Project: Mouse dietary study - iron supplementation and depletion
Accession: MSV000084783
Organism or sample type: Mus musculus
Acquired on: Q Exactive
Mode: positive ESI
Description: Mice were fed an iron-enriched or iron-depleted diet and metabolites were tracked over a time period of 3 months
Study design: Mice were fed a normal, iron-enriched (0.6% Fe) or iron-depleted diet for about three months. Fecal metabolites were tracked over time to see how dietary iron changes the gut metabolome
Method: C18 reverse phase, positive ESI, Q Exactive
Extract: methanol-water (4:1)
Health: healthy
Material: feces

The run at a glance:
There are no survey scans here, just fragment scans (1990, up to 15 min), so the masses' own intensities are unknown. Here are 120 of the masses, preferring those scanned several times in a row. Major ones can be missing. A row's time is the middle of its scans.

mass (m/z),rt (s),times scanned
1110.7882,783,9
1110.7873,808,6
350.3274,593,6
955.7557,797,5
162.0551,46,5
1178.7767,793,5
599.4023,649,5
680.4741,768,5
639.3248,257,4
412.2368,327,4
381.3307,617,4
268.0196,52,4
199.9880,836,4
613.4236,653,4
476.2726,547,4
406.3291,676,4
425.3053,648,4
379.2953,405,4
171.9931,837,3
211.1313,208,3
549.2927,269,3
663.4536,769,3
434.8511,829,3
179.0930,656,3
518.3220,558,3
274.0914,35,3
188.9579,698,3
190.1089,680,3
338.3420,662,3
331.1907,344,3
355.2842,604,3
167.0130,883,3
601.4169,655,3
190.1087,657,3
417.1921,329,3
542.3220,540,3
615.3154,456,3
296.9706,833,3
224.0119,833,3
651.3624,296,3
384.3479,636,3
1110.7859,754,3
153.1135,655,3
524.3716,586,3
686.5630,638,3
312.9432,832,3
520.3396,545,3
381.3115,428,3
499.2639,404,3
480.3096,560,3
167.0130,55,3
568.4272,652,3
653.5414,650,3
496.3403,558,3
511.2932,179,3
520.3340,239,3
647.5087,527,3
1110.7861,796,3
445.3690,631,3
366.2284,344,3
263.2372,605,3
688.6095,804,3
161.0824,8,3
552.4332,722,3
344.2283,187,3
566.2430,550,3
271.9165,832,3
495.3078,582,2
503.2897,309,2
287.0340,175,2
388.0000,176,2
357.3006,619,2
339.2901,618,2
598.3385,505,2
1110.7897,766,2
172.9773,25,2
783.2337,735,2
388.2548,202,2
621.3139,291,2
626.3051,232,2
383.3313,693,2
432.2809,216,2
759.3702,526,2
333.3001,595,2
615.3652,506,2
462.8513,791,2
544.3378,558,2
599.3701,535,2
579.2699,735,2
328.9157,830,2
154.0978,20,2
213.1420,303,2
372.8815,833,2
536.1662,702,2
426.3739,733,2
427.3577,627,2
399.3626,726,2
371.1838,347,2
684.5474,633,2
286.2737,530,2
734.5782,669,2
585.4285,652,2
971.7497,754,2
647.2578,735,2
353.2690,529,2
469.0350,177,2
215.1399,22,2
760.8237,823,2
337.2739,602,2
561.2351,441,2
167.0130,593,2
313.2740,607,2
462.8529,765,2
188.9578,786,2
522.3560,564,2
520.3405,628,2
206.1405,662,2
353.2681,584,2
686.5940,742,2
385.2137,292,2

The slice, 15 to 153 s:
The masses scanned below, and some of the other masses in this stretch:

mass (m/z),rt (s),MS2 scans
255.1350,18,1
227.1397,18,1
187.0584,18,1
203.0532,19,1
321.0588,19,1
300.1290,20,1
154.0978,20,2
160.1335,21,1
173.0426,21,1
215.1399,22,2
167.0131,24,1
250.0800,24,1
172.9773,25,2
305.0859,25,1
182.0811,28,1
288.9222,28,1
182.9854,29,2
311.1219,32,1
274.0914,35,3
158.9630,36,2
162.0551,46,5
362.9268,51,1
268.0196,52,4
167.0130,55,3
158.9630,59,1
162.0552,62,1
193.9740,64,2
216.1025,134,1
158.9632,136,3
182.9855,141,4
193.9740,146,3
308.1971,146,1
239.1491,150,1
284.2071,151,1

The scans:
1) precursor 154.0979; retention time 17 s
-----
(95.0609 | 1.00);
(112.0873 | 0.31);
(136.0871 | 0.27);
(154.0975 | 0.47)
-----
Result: Likely N-Acetylhistamine, CC(=O)NCCc1c[nH]cn1 (C7H11N3O, [M+H]+).
Ranked candidates for C7H11N3O [M+H]+:
- N-Acetylhistamine, CC(=O)NCCc1c[nH]cn1, p=88%
- something else, p=12%
Fragment ions:
- 154.0975 = C7H12N3O+ (precursor)
- 136.0871 = C7H10N3+ (H2O lost)
- 112.0873 = C5H10N3+ (C2H2O lost)
- 95.0609 = C5H7N2+ (*CCc1c[nH]cn1)

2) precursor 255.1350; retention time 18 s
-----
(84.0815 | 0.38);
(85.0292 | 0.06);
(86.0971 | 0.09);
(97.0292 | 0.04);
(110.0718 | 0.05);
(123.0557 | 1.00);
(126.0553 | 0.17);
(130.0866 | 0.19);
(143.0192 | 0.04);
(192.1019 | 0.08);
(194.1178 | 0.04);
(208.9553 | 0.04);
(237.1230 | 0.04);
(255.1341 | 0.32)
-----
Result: Formula candidates: C12H19N2O4+, score 0.73. If right, neutral C12H18N2O4, [M+H]+. If C12H19N2O4+: assigned product ions: 192.1019 C11H14NO2+, 130.0866 C6H12NO2+, 126.0553 C6H8NO2+, 123.0557 C6H7N2O+, 86.0971 C5H12N+, 85.0292 C4H5O2+, 84.0815 C5H10N+. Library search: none.

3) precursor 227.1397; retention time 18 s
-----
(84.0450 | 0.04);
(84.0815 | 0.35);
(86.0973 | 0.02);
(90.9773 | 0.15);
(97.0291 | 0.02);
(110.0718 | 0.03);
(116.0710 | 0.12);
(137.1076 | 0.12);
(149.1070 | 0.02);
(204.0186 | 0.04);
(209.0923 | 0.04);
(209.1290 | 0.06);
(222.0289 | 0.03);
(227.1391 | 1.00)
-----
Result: Ion formula probably C11H19N2O3+. The call may need more than this one scan.
Ranked candidates for C11H18N2O3 [M+H]+:
- 1-(piperidine-2-carbonyl)pyrrolidine-2-carboxylic acid, O=C(O)C1CCCN1C(=O)C1CCCCN1, p=25%
- something else, p=75%
Fragment ions:
- 227.1391 = C11H19N2O3+ (precursor)
- 209.1290 = C11H17N2O2+ (H2O lost)
- 149.1070 = C9H13N2+ (C2H6O3 lost)
- 137.1076 = C8H13N2+ (C3H6O3 lost)
- 116.0710 = C5H10NO2+
- 97.0291 = C5H5O2+
- 86.0973 = C5H12N+
- 84.0815 = C5H10N+
- 84.0450 = C4H6NO+

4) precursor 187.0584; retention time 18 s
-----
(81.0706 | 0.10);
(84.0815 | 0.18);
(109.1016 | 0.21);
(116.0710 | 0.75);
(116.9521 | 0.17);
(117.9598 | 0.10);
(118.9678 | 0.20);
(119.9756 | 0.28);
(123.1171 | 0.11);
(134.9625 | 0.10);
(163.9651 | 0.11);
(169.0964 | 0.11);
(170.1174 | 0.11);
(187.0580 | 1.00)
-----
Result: Formula: undetermined. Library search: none.

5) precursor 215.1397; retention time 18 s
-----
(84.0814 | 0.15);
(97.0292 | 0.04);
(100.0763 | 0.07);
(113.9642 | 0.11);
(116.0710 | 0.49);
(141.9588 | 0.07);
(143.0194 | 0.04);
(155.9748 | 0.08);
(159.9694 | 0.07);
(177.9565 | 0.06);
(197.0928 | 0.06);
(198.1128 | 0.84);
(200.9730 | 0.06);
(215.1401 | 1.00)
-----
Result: Ion formula probably C10H19N2O3+.
Fragment ions:
- 215.1401 = C10H19N2O3+ (precursor)
- 198.1128 = C10H16NO3+ (NH3 lost)
- 116.0710 = C5H10NO2+ (C5H9NO lost)
- 100.0763 = C5H10NO+
- 97.0292 = C5H5O2+
- 84.0814 = C5H10N+

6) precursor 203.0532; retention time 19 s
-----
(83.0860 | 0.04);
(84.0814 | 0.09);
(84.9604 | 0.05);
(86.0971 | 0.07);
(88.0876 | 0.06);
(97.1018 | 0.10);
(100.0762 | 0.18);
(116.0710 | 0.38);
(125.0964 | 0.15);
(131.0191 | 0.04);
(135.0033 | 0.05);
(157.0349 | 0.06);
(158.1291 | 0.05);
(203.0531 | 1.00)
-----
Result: Formula: undetermined. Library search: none.

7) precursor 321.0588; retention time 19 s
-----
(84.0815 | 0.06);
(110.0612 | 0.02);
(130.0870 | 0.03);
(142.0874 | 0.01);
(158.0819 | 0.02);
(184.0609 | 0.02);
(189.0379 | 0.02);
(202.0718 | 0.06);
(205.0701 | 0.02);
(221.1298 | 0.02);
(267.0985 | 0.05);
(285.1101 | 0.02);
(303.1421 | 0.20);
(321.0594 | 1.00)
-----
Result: Small ions: 158.0819 C7H12NO3+, 130.0870 C6H12NO2+, 84.0815 C5H10N+. Possible markers: 84.0815 (lysine or pipecolate immonium). Formula: undetermined. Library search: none.

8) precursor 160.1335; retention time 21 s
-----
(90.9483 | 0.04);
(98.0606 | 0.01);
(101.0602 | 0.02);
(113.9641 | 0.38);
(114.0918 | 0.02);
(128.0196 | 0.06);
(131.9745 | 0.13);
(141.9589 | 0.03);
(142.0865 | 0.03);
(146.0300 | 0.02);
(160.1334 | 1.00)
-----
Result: Ion formula probably C8H18NO2+.

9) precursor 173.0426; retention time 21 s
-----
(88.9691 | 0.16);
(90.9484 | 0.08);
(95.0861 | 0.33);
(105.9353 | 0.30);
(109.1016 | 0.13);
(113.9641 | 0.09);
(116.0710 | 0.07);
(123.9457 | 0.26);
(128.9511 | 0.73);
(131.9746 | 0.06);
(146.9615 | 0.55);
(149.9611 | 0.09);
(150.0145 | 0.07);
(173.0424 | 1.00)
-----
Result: Formula: undetermined. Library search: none.

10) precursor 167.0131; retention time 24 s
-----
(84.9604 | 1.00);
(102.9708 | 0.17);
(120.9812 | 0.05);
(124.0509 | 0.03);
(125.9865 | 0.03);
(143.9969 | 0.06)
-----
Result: Likely inorganic or metal-containing ion.

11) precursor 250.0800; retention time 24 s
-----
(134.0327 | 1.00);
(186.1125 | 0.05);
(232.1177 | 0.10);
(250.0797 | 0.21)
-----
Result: Tentatively Deoxycytidine, N=c1ccn(C2CC(O)C(CO)O2)c(O)n1 or a related isomer (C9H13N3O4, [M+Na]+).
Ranked candidates for C9H13N3O4 [M+Na]+:
- Deoxycytidine, N=c1ccn(C2CC(O)C(CO)O2)c(O)n1, p=48%
- Pentopyranine-C, N=c1ccn(C2OCC(O)CC2O)c(O)n1, p=4%
- CC1OC(n2ccc(N)nc2=O)C(O)C1O, p=4%
- something else, p=44%
Fragment ions:
- 250.0797 = C9H13N3NaO4+ (precursor)
- 134.0327 = C4H5N3NaO+

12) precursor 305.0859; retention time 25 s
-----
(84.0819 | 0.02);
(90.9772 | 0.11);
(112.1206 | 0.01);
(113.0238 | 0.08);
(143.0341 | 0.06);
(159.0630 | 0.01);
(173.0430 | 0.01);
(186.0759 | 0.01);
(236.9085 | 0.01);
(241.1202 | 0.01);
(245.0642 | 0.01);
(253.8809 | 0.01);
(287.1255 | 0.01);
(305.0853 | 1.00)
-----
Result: Ion formula probably C11H14N4NaO5+. The call may need more than this one scan.
Fragment ions:
- 305.0853 = C11H14N4NaO5+ (precursor)
- 186.0759 = C8H12NO4+
- 113.0238 = C5H5O3+
- 84.0819 = C5H10N+

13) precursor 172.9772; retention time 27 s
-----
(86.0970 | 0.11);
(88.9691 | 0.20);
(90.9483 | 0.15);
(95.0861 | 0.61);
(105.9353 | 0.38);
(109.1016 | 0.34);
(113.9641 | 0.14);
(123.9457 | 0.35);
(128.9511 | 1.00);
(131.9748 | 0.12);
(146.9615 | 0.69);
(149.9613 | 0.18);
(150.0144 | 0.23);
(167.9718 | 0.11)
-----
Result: Likely inorganic or metal-containing ion.

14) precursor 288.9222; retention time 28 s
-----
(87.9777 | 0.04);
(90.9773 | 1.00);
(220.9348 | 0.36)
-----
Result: Likely inorganic or metal-containing ion.

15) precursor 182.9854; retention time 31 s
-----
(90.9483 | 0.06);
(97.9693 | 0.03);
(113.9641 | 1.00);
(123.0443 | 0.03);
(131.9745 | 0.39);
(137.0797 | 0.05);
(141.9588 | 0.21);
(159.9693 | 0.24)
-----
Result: Likely inorganic or metal-containing ion.

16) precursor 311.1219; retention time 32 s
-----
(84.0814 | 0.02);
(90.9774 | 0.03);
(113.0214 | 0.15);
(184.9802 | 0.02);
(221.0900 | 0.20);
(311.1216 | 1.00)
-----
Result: Ion formula probably C12H20N2NaO6+.
Ranked candidates for C12H20N2O6 [M+Na]+:
- 4-[5-(2,3,4-trihydroxybutyl)pyrazin-2-yl]butane-1,2,3-triol, OCC(O)C(O)Cc1cnc(CC(O)C(O)CO)cn1 (in silico), p=12%
- 4-[6-(2,3,4-trihydroxybutyl)pyrazin-2-yl]butane-1,2,3-triol, OCC(O)C(O)Cc1cncc(CC(O)C(O)CO)n1, p=4%
- something else, p=84%
Fragment ions:
- 311.1216 = C12H20N2NaO6+ (precursor)
- 221.0900 = C9H14N2NaO3+ (C3H6O3 lost)
- 184.9802 = C3H2N2NaO6+
- 113.0214 = C3H6NaO3+
- 84.0814 = C5H10N+

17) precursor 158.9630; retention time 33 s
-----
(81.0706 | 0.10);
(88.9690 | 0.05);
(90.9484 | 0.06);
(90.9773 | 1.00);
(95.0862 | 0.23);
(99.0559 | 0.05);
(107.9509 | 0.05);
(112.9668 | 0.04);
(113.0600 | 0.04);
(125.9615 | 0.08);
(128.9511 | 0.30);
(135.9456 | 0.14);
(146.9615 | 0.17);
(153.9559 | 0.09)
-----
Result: Likely salt cluster ion.

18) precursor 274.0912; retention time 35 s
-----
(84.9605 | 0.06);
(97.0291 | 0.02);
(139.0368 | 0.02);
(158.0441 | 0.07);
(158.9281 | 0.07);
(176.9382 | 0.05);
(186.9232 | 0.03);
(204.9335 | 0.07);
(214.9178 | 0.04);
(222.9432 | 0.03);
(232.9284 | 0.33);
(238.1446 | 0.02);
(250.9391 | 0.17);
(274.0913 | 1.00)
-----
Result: Likely inorganic or metal-containing ion.

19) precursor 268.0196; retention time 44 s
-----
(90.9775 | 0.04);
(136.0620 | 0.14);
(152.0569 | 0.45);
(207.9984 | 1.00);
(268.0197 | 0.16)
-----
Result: Precursor loses C2H4O2 to 207.9984. Formula: undetermined. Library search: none.

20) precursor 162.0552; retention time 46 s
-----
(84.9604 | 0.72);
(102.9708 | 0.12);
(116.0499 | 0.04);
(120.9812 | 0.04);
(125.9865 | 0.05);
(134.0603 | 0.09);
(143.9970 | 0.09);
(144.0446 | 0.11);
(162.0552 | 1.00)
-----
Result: Ion formula probably C9H8NO2+.

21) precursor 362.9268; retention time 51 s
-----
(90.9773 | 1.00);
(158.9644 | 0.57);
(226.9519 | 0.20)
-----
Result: Likely salt cluster ion.

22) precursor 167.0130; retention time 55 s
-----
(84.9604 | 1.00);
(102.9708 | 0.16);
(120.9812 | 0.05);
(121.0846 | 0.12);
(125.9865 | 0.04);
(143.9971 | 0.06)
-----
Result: Likely inorganic or metal-containing ion.

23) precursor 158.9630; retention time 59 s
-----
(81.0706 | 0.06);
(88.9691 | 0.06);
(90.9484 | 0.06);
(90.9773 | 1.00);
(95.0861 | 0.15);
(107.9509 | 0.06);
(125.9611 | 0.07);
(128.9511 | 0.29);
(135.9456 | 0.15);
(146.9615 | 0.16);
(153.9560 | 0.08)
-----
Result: Likely salt cluster ion.

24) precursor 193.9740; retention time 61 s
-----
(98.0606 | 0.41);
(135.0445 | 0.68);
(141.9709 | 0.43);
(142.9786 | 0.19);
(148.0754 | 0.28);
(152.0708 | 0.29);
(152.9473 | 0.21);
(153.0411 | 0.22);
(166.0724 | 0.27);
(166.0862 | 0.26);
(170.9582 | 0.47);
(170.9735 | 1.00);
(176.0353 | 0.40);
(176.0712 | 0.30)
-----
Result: Formula: undetermined. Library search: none.

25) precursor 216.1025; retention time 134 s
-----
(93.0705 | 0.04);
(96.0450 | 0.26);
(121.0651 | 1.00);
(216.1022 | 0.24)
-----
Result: C13H14NO2+; most likely C13H13NO2 as [M+H]+. No structure assigned.
Fragment ions:
- 216.1022 = C13H14NO2+ (precursor)
- 121.0651 = C8H9O+ (C5H5NO lost)
- 96.0450 = C5H6NO+

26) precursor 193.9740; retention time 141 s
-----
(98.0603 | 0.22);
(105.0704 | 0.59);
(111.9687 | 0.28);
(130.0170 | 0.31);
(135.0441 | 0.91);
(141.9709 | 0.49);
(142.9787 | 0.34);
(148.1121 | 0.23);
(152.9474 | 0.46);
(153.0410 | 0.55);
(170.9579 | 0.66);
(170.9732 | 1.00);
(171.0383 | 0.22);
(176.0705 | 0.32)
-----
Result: Likely inorganic or metal-containing ion. This scan alone may not settle the call.

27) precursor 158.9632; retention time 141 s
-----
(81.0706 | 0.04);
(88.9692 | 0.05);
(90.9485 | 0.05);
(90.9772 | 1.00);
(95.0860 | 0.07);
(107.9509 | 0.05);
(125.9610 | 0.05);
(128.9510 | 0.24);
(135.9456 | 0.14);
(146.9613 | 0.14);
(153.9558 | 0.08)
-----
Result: Likely salt cluster ion.

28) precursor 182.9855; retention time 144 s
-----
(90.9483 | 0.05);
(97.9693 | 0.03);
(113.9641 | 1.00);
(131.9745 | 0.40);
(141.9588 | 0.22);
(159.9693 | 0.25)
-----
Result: Likely inorganic or metal-containing ion.

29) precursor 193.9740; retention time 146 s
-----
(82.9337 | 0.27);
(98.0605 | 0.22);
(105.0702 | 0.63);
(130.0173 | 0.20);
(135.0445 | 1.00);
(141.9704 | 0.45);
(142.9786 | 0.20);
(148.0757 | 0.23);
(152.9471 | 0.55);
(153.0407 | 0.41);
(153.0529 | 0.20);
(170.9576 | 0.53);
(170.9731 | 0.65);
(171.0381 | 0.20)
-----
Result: Likely inorganic or metal-containing ion. This scan alone may not settle the call.

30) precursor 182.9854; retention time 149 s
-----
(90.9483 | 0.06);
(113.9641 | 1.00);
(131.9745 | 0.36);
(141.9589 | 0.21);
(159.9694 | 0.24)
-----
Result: Likely inorganic or metal-containing ion.

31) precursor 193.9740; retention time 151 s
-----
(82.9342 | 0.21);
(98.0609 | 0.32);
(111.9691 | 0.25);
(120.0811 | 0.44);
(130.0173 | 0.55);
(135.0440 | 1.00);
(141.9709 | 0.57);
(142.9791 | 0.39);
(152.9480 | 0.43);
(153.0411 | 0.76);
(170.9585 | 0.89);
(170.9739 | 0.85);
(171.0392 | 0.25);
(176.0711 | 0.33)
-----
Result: Likely inorganic or metal-containing ion. This scan alone may not settle the call.

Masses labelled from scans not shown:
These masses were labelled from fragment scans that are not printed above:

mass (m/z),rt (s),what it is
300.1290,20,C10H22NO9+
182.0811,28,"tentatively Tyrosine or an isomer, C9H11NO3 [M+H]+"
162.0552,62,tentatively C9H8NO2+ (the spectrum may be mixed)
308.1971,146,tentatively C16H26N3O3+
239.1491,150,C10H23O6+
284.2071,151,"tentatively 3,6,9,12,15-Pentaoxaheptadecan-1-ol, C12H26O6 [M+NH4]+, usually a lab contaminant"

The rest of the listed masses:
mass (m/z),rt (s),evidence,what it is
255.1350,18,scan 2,not assigned
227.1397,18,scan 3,tentatively C11H19N2O3+
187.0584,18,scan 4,not assigned
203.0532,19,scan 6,not assigned
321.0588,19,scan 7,not assigned
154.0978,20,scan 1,"likely N-Acetylhistamine, C7H11N3O [M+H]+"
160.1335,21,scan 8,tentatively C8H18NO2+
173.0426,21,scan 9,not assigned
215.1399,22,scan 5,tentatively C10H19N2O3+
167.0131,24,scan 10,probably an inorganic or metal-containing ion
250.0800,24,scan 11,"tentatively Deoxycytidine or an isomer, C9H13N3O4 [M+Na]+"
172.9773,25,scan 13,probably an inorganic or metal-containing ion
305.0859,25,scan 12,tentatively C11H14N4NaO5+
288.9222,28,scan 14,probably an inorganic or metal-containing ion
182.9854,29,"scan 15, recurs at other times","probably an inorganic or metal-containing ion (perhaps background, or a peak's tail)"
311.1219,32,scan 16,tentatively C12H20N2NaO6+
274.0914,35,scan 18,probably an inorganic or metal-containing ion
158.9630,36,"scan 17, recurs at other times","probably a salt cluster ion (perhaps background, or a peak's tail)"
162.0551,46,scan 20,tentatively C9H8NO2+
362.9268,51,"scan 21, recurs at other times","probably a salt cluster ion (perhaps background, or a peak's tail)"
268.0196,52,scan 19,not assigned
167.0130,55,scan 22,probably an inorganic or metal-containing ion
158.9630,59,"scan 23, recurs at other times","probably a salt cluster ion (perhaps background, or a peak's tail)"
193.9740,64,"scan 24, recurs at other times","not assigned (perhaps background, or a peak's tail)"
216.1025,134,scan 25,probably C13H13NO2 [M+H]+
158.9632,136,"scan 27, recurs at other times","probably a salt cluster ion (perhaps background, or a peak's tail)"
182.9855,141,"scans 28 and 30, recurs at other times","probably an inorganic or metal-containing ion (perhaps background, or a peak's tail)"
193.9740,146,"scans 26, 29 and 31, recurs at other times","probably an inorganic or metal-containing ion (perhaps background, or a peak's tail)"